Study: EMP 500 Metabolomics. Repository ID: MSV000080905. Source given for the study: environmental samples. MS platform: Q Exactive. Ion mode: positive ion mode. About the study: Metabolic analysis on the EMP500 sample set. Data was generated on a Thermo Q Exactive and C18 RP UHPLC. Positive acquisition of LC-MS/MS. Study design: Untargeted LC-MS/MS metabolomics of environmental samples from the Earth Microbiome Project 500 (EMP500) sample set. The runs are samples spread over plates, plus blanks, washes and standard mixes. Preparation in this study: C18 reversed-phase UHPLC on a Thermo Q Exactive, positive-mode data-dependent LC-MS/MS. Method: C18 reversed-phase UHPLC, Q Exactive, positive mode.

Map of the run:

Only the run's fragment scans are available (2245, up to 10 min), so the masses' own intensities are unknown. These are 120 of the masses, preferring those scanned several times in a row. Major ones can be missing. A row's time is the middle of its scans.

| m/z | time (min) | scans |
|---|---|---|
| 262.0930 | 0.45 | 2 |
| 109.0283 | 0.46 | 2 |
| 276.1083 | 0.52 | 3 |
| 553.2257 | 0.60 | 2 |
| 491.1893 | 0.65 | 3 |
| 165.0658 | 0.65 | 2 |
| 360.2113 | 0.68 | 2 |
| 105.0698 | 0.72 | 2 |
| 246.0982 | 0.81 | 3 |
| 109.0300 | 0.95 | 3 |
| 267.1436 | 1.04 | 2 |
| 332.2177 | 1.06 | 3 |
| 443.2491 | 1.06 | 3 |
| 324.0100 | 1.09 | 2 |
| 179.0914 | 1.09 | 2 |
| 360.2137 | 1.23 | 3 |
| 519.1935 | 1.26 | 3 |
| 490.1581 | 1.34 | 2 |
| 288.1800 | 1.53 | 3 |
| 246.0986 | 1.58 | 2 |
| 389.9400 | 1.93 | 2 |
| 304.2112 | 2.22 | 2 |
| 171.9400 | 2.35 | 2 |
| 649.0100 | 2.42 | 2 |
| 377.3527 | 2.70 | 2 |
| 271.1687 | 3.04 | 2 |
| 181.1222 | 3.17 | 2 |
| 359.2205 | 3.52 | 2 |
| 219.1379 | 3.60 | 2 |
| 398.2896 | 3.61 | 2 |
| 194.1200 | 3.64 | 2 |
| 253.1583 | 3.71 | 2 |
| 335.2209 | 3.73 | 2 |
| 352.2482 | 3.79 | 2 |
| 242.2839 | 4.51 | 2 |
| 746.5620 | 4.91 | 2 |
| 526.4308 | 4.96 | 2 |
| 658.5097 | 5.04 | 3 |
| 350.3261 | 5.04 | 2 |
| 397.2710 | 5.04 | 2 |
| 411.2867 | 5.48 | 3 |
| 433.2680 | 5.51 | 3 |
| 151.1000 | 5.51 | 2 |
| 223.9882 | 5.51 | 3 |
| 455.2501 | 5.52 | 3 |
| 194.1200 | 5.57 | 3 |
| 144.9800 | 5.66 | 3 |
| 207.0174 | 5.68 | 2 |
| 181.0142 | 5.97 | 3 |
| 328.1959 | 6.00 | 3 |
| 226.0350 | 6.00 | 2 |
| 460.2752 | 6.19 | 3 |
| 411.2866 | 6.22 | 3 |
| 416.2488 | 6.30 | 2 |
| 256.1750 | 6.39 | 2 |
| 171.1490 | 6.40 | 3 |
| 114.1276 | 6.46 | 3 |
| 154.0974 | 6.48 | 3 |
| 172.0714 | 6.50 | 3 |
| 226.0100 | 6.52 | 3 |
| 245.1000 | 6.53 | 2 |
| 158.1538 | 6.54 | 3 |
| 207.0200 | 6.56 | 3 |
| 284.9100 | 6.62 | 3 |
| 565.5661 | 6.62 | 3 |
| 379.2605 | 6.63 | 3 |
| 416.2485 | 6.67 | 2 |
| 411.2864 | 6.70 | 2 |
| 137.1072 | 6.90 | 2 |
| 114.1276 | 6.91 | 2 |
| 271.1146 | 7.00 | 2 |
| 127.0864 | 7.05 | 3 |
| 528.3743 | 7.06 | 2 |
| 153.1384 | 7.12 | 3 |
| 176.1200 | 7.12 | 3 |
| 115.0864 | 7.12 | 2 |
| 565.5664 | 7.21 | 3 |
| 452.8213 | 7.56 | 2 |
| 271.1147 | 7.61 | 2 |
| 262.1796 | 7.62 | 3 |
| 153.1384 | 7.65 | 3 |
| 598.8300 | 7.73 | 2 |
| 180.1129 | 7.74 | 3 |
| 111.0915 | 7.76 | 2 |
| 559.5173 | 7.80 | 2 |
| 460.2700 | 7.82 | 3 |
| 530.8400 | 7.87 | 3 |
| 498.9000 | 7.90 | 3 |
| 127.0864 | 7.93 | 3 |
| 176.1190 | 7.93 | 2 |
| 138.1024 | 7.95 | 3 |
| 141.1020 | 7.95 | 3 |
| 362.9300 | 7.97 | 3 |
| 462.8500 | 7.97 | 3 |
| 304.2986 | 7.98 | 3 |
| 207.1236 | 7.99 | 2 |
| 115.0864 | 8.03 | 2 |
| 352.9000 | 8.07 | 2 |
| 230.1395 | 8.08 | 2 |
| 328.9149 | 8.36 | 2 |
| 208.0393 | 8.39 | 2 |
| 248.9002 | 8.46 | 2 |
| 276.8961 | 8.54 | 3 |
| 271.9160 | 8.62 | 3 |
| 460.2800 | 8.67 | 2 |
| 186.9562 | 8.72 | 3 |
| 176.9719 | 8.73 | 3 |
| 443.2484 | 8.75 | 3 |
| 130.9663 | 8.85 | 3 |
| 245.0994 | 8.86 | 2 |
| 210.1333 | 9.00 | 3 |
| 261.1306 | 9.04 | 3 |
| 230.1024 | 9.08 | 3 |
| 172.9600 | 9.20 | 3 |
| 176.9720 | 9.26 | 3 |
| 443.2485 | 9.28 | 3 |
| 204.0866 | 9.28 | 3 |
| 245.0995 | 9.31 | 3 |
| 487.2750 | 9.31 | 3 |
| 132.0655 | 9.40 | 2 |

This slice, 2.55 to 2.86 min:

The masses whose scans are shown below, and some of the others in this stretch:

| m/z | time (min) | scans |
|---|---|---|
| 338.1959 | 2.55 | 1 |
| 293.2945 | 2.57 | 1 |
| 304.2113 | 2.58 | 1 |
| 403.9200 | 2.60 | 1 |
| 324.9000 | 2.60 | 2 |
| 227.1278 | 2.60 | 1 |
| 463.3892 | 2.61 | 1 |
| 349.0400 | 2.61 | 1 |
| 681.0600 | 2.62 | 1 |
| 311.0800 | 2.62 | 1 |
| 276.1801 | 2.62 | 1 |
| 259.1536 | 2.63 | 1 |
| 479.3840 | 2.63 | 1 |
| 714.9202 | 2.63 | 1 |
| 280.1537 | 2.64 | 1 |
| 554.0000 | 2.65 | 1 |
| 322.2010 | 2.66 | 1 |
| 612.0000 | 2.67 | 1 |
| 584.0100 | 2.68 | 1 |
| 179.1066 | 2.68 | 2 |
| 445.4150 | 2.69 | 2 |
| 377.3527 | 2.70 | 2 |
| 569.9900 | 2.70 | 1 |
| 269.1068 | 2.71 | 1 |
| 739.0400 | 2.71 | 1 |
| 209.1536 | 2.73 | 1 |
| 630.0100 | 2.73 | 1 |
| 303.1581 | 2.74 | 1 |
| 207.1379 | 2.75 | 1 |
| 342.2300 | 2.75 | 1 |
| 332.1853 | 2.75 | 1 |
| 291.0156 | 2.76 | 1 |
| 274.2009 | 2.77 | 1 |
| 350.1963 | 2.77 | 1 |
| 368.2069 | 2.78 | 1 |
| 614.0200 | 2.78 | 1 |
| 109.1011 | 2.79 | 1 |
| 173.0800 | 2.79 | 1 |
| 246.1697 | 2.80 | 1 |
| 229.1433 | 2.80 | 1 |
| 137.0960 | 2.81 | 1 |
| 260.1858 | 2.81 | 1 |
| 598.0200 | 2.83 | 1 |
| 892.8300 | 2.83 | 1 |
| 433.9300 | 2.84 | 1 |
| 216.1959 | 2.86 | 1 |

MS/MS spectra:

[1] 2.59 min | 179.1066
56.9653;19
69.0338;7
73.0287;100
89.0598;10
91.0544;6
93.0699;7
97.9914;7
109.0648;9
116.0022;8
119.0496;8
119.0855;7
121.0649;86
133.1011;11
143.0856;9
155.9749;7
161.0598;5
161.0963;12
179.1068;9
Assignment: Ion formula C11H15O2+; adduct and structure open.
Fragment ions: 69.0338: C4H5O+ (loss of C7H10O) | 73.0287: C3H5O2+ (loss of C8H10) | 91.0544: C7H7+ (loss of C4H8O2) | 93.0699: C7H9+ (loss of C4H6O2) | 109.0648: C7H9O+ (loss of C4H6O) | 119.0496: C8H7O+ (loss of C3H8O) | 119.0855: C9H11+ (loss of C2H4O2) | 121.0649: C8H9O+ (loss of C3H6O) | 133.1011: C10H13+ (loss of CH2O2) | 143.0856: C11H11+ (loss of 2 H2O) | 161.0963: C11H13O+ (loss of H2O) | 179.1068: C11H15O2+ precursor

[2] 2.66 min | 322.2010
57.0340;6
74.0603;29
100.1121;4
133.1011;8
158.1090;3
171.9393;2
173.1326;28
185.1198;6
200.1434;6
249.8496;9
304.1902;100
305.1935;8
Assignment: C18H28NO4+; most likely C18H27NO4 as [M+H]+. No structure assigned.
Fragment ions: 57.0340: C3H5O+ | 74.0603: C3H8NO+ | 100.1121: C6H14N+ | 133.1011: C10H13+ (loss of C8H15NO4) | 173.1326: C13H17+ (loss of C5H11NO4) | 200.1434: C14H18N+ (loss of C4H10O4) | 304.1902: C18H26NO3+ (loss of H2O)

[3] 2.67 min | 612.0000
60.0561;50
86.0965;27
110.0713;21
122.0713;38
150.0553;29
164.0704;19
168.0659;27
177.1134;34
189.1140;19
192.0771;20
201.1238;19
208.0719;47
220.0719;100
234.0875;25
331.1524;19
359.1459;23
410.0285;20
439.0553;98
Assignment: Low-mass fragments fit 168.0659 C8H10NO3+, 86.0965 C5H12N+. No confident formula. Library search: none.

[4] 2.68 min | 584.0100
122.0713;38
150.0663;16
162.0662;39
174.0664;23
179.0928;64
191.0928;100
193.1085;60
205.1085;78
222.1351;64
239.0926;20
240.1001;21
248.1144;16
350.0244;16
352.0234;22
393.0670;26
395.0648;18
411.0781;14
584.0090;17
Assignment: Low-mass fragments fit 122.0713 C6H8N3+. No confident formula. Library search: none.

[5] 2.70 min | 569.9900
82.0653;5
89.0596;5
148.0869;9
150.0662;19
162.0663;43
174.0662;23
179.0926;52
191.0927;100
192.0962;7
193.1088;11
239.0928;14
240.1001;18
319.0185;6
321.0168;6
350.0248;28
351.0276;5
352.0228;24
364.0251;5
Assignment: Low-mass fragments fit 148.0869 C8H10N3+, 89.0596 C4H9O2+, 82.0653 C5H8N+. No confident formula. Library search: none.

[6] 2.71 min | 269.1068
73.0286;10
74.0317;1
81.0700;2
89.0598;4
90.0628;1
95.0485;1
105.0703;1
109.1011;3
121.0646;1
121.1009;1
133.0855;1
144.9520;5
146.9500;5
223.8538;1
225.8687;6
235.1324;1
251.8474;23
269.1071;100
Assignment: Low-mass fragments fit 109.1011 C8H13+, 89.0598 C4H9O2+, 81.0700 C6H9+, 73.0286 C3H5O2+. No confident formula. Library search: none.

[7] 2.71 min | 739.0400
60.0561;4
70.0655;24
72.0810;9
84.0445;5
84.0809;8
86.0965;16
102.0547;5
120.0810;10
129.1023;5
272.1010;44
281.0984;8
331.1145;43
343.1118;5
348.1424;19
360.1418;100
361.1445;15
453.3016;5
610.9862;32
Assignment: Low-mass fragments fit 120.0810 C8H10N+, 86.0965 C5H12N+, 84.0809 C5H10N+, 72.0810 C4H10N+, 70.0655 C4H8N+. No confident formula. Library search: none.

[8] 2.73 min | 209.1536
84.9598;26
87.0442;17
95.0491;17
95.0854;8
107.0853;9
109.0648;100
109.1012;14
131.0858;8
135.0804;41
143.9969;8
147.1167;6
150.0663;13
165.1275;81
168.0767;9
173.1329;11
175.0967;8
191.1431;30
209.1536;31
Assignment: Ion formula C13H21O2+; adduct and structure open.
Fragment ions: 87.0442: C4H7O2+ (loss of C9H14) | 95.0491: C6H7O+ (loss of C7H14O) | 95.0854: C7H11+ (loss of C6H10O2) | 107.0853: C8H11+ (loss of C5H10O2) | 109.0648: C7H9O+ (loss of C6H12O) | 109.1012: C8H13+ (loss of C5H8O2) | 131.0858: C10H11+ | 135.0804: C9H11O+ (loss of C4H10O) | 147.1167: C11H15+ (loss of C2H6O2) | 165.1275: C11H17O+ (loss of C2H4O) | 173.1329: C13H17+ (loss of 2 H2O) | 191.1431: C13H19O+ (loss of H2O) | 209.1536: C13H21O2+ precursor

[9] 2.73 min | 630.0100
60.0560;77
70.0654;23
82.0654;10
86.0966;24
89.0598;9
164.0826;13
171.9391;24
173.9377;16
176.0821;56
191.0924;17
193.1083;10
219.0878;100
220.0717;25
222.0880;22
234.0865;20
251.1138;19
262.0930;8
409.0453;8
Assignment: Low-mass fragments fit 89.0598 C4H9O2+, 86.0966 C5H12N+, 82.0654 C5H8N+, 70.0654 C4H8N+. No confident formula. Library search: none.

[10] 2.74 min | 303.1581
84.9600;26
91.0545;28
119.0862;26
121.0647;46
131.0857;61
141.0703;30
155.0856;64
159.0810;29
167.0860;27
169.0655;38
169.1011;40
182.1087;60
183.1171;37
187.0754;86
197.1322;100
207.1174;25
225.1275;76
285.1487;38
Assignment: Ion formula C18H23O4+; adduct and structure open.
Fragment ions: 91.0545: C7H7+ | 119.0862: C9H11+ (loss of C9H12O4) | 121.0647: C8H9O+ (loss of C10H14O3) | 131.0857: C10H11+ (loss of C8H12O4) | 141.0703: C11H9+ (loss of C7H14O4) | 155.0856: C12H11+ (loss of C6H12O4) | 159.0810: C11H11O+ (loss of C7H12O3) | 167.0860: C13H11+ (loss of C5H12O4) | 169.0655: C12H9O+ (loss of C6H14O3) | 169.1011: C13H13+ (loss of C5H10O4) | 182.1087: C14H14+• | 183.1171: C14H15+ (loss of C4H8O4) | 187.0754: C12H11O2+ (loss of C6H12O2) | 197.1322: C15H17+ (loss of C3H6O4) | 207.1174: C16H15+ | 225.1275: C16H17O+ (loss of C2H6O3) | 285.1487: C18H21O3+ (loss of H2O)

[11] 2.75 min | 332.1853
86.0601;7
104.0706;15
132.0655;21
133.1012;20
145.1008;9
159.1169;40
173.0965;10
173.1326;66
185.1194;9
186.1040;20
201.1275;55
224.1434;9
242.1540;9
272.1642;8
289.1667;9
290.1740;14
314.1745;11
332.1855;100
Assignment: Ion formula C19H26NO4+; adduct and structure open.
Fragment ions: 86.0601: C4H8NO+ | 104.0706: C4H10NO2+ | 132.0655: C5H10NO3+ | 133.1012: C10H13+ (loss of C9H13NO4) | 145.1008: C11H13+ (loss of C8H13NO4) | 159.1169: C12H15+ (loss of C7H11NO4) | 173.0965: C12H13O+ (loss of C7H13NO3) | 173.1326: C13H17+ (loss of C6H9NO4) | 185.1194: C13H15N+• | 186.1040: C13H14O+• | 201.1275: C14H17O+ (loss of C5H9NO3) | 224.1434: C16H18N+ (loss of C3H8O4) | 242.1540: C16H20NO+ (loss of C3H6O3) | 272.1642: C17H22NO2+ (loss of C2H4O2) | 289.1667: C17H23NO3+• | 290.1740: C17H24NO3+ (loss of C2H2O) | 314.1745: C19H24NO3+ (loss of H2O) | 332.1855: C19H26NO4+ precursor

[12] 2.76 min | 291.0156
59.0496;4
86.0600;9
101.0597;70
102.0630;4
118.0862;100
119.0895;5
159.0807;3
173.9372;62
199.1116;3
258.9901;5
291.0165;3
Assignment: Low-mass fragments fit 86.0600 C4H8NO+. No confident formula. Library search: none.

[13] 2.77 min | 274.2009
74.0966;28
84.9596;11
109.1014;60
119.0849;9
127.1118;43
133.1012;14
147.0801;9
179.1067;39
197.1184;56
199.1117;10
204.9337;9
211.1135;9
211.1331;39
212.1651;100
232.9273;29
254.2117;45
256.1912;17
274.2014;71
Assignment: Best ion formula, uncertain: C14H28NO4+.
Fragment ions: 74.0966: C4H12N+ | 109.1014: C8H13+ (loss of C6H15NO4) | 119.0849: C9H11+ | 127.1118: C8H15O+ (loss of C6H13NO3) | 133.1012: C10H13+ | 147.0801: C10H11O+ | 179.1067: C11H15O2+ | 211.1331: C12H19O3+ | 212.1651: C12H22NO2+ (loss of C2H6O2) | 256.1912: C14H26NO3+ (loss of H2O) | 274.2014: C14H28NO4+ precursor

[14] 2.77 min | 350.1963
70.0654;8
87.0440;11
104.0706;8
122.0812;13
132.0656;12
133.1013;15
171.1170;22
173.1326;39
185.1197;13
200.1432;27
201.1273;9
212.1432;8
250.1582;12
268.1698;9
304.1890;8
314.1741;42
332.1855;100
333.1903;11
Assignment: C19H28NO5+; most likely C19H27NO5 as [M+H]+. No structure assigned.
Fragment ions: 70.0654: C4H8N+ | 87.0440: C4H7O2+ | 104.0706: C4H10NO2+ | 122.0812: C4H12NO3+ | 132.0656: C5H10NO3+ | 133.1013: C10H13+ | 171.1170: C13H15+ (loss of C6H13NO5) | 173.1326: C13H17+ (loss of C6H11NO5) | 185.1197: C13H15N+• | 200.1432: C14H18N+ (loss of C5H10O5) | 201.1273: C14H17O+ (loss of C5H11NO4) | 212.1432: C15H18N+ (loss of C4H10O5) | 250.1582: C18H20N+ | 268.1698: C18H22NO+ | 314.1741: C19H24NO3+ (loss of 2 H2O) | 332.1855: C19H26NO4+ (loss of H2O)

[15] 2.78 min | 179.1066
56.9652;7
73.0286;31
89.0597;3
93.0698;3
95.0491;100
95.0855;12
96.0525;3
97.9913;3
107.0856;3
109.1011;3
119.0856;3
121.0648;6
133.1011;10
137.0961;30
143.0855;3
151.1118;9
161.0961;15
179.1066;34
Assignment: Ion formula C11H15O2+; adduct and structure open.
Fragment ions: 73.0286: C3H5O2+ (loss of C8H10) | 95.0491: C6H7O+ (loss of C5H8O) | 95.0855: C7H11+ (loss of C4H4O2) | 121.0648: C8H9O+ (loss of C3H6O) | 133.1011: C10H13+ (loss of CH2O2) | 137.0961: C9H13O+ (loss of C2H2O) | 151.1118: C10H15O+ (loss of CO) | 161.0961: C11H13O+ (loss of H2O) | 179.1066: C11H15O2+ precursor

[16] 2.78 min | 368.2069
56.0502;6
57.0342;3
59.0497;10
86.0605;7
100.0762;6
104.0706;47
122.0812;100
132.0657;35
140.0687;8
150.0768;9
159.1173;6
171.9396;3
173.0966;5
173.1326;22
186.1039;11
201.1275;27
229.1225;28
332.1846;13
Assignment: C19H30NO6+; most likely C19H29NO6 as [M+H]+. No structure assigned.
Fragment ions: 56.0502: C3H6N+ | 59.0497: C3H7O+ | 86.0605: C4H8NO+ | 100.0762: C5H10NO+ | 104.0706: C4H10NO2+ | 122.0812: C4H12NO3+ | 132.0657: C5H10NO3+ | 150.0768: C5H12NO4+ | 159.1173: C12H15+ | 173.0966: C12H13O+ (loss of C7H17NO5) | 173.1326: C13H17+ (loss of C6H13NO6) | 186.1039: C13H14O+• | 201.1275: C14H17O+ (loss of C5H13NO5) | 332.1846: C19H26NO4+ (loss of 2 H2O)

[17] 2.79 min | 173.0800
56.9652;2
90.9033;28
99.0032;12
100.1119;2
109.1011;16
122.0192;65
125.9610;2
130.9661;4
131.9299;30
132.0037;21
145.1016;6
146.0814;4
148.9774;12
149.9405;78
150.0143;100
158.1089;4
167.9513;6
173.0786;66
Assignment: No confident formula. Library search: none.

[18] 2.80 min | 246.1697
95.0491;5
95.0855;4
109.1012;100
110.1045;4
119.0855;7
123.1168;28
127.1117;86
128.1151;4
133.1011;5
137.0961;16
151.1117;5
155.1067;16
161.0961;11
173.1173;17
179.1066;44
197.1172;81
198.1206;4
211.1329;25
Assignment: Ion formula C12H24NO4+; adduct and structure open. Likely class: Keto acids and derivatives.
Fragment ions: 95.0491: C6H7O+ | 109.1012: C8H13+ (loss of C4H11NO4) | 119.0855: C9H11+ | 123.1168: C9H15+ (loss of C3H9NO4) | 127.1117: C8H15O+ (loss of C4H9NO3) | 133.1011: C10H13+ | 137.0961: C9H13O+ | 151.1117: C10H15O+ | 155.1067: C9H15O2+ (loss of C3H9NO2) | 161.0961: C11H13O+ | 173.1173: C9H17O3+ (loss of C3H7NO) | 179.1066: C11H15O2+ | 197.1172: C11H17O3+ | 211.1329: C12H19O3+ (loss of H2O + NH3)

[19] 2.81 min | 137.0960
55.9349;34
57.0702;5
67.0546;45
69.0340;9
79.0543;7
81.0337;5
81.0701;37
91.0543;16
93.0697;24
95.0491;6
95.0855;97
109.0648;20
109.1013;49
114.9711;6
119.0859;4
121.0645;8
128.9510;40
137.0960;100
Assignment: Ion formula C9H13O+; adduct and structure open.
Fragment ions: 57.0702: C4H9+ (loss of C5H4O) | 67.0546: C5H7+ (loss of C4H6O) | 69.0340: C4H5O+ (loss of C5H8) | 79.0543: C6H7+ (loss of C3H6O) | 81.0337: C5H5O+ (loss of C4H8) | 81.0701: C6H9+ (loss of C3H4O) | 91.0543: C7H7+ (loss of C2H6O) | 93.0697: C7H9+ (loss of C2H4O) | 95.0491: C6H7O+ (loss of C3H6) | 95.0855: C7H11+ (loss of C2H2O) | 109.0648: C7H9O+ (loss of C2H4) | 109.1013: C8H13+ (loss of CO) | 119.0859: C9H11+ (loss of H2O) | 121.0645: C8H9O+ (loss of CH4) | 137.0960: C9H13O+ precursor

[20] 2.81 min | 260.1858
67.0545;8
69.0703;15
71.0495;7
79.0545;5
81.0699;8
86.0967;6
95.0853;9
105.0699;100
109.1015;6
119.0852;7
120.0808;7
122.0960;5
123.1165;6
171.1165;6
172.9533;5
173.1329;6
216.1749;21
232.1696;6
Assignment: C13H26NO4+; most likely C13H22O4 as [M+NH4]+. No structure assigned. A better scan would help confirm this.
Fragment ions: 67.0545: C5H7+ (loss of C8H19NO4) | 69.0703: C5H9+ (loss of C8H17NO4) | 71.0495: C4H7O+ (loss of C9H19NO3) | 79.0545: C6H7+ | 81.0699: C6H9+ (loss of C7H17NO4) | 95.0853: C7H11+ (loss of C6H15NO4) | 105.0699: C8H9+ | 109.1015: C8H13+ (loss of C5H13NO4) | 119.0852: C9H11+ | 123.1165: C9H15+ (loss of C4H11NO4) | 171.1165: C13H15+

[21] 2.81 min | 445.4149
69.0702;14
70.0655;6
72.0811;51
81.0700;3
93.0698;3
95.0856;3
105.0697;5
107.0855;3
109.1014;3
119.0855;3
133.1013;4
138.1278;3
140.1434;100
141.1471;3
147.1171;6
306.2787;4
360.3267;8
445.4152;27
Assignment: Tentatively CC(C)=CCNCCCCN(CC=C(C)C)CC1C(C)=CCC2C(C)(C)C(O)CCC12C (C29H52N2O, [M+H]+).
Fragment ions: 69.0702: C5H9+ | 70.0655: C4H8N+ | 72.0811: C4H10N+ | 105.0697: C8H9+ | 133.1013: C10H13+ | 140.1434: C9H18N+ | 147.1171: C11H15+ | 306.2787: C20H36NO+ (loss of C9H17N) | 360.3267: C24H42NO+ (loss of C5H11N) | 445.4152: C29H53N2O+ precursor
Possible structures for C29H52N2O [M+H]+ (probability): 0.56 CC(C)=CCNCCCCN(CC=C(C)C)CC1C(C)=CCC2C(C)(C)C(O)CCC12C | 0.44 not listed

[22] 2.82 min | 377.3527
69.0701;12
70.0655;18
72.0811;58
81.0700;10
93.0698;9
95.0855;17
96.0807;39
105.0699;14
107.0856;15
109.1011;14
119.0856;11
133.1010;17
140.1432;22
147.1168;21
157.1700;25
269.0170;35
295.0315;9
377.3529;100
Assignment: C24H45N2O+; most likely C24H44N2O as [M+H]+. No structure assigned.
Fragment ions: 69.0701: C5H9+ | 70.0655: C4H8N+ | 72.0811: C4H10N+ | 81.0700: C6H9+ | 93.0698: C7H9+ | 95.0855: C7H11+ | 96.0807: C6H10N+ | 105.0699: C8H9+ | 107.0856: C8H11+ | 109.1011: C8H13+ | 119.0856: C9H11+ | 133.1010: C10H13+ | 140.1432: C9H18N+ | 147.1168: C11H15+ | 157.1700: C9H21N2+ | 377.3529: C24H45N2O+ precursor

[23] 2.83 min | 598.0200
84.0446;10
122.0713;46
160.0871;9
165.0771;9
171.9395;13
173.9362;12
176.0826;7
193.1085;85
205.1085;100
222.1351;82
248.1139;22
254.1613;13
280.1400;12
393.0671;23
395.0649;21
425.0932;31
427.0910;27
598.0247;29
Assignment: Low-mass fragments fit 122.0713 C6H8N3+, 84.0446 C4H6NO+. No confident formula. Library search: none.

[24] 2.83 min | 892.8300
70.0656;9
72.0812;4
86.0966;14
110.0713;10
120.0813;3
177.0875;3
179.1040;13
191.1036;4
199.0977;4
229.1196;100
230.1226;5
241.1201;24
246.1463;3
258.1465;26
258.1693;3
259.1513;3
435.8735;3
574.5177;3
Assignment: Low-mass fragments fit 110.0713 C5H8N3+, 86.0966 C5H12N+, 70.0656 C4H8N+. No confident formula. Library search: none.

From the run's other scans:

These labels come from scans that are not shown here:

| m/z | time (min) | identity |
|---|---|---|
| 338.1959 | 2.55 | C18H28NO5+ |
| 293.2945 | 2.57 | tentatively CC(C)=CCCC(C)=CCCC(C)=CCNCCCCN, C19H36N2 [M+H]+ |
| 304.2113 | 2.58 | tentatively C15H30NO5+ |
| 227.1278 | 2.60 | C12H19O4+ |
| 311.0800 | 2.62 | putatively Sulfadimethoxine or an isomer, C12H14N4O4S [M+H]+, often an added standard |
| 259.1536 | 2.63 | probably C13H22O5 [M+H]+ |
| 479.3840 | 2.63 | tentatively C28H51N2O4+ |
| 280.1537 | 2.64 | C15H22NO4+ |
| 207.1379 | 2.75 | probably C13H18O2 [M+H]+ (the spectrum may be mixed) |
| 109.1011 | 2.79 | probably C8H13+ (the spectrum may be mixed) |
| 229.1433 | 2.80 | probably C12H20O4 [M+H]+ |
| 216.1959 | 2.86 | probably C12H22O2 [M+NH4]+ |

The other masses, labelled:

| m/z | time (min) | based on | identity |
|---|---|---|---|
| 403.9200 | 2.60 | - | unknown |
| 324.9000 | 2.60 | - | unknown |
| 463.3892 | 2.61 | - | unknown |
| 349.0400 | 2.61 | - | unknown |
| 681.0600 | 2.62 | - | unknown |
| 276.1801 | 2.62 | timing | probably [M+NH4]+ of the molecule that gives 259.1536 (C13H22O5) |
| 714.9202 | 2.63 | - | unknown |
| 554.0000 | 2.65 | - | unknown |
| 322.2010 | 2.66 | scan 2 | probably C18H27NO4 [M+H]+ |
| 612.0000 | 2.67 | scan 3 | unknown |
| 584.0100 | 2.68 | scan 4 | unknown |
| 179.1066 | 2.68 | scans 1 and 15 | C11H15O2+ |
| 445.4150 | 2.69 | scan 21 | tentatively CC(C)=CCNCCCCN(CC=C(C)C)CC1C(C)=CCC2C(C)(C)C(O)CCC12C, C29H52N2O [M+H]+ |
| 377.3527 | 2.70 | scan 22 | probably C24H44N2O [M+H]+ |
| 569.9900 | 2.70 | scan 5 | unknown |
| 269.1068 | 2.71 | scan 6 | unknown |
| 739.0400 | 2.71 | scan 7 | unknown |
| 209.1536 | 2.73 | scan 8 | C13H21O2+ |
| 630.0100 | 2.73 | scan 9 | unknown |
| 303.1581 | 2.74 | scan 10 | C18H23O4+ |
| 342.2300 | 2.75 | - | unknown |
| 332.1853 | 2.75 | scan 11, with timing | probably [M+H-2H2O]+ of the molecule that gives 368.2069 (C19H29NO6) |
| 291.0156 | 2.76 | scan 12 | unknown |
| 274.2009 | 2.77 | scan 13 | tentatively C14H28NO4+ |
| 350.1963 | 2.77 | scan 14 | probably C19H27NO5 [M+H]+ |
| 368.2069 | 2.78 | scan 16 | probably C19H29NO6 [M+H]+ |
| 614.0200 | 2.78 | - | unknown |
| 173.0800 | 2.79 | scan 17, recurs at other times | unknown (perhaps background, or a peak's tail) |
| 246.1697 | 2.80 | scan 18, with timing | probably [M+NH4]+ of the molecule that gives 229.1433 (C12H20O4) |
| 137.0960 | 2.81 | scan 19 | C9H13O+ |
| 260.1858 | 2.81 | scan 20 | probably C13H22O4 [M+NH4]+ |
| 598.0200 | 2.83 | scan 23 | unknown |
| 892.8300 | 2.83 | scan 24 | unknown |
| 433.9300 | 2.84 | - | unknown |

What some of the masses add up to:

- At 2.63 min, 2 masses probably come from one molecule, C13H22O5: 259.1536 [M+H]+ and 276.1801 [M+NH4]+.
- At 2.78 min, 2 masses probably come from one molecule, C19H29NO6: 368.2069 [M+H]+ and 332.1853 [M+H-2H2O]+.
- At 2.80 min, 2 masses probably come from one molecule, C12H20O4: 229.1433 [M+H]+ and 246.1697 [M+NH4]+.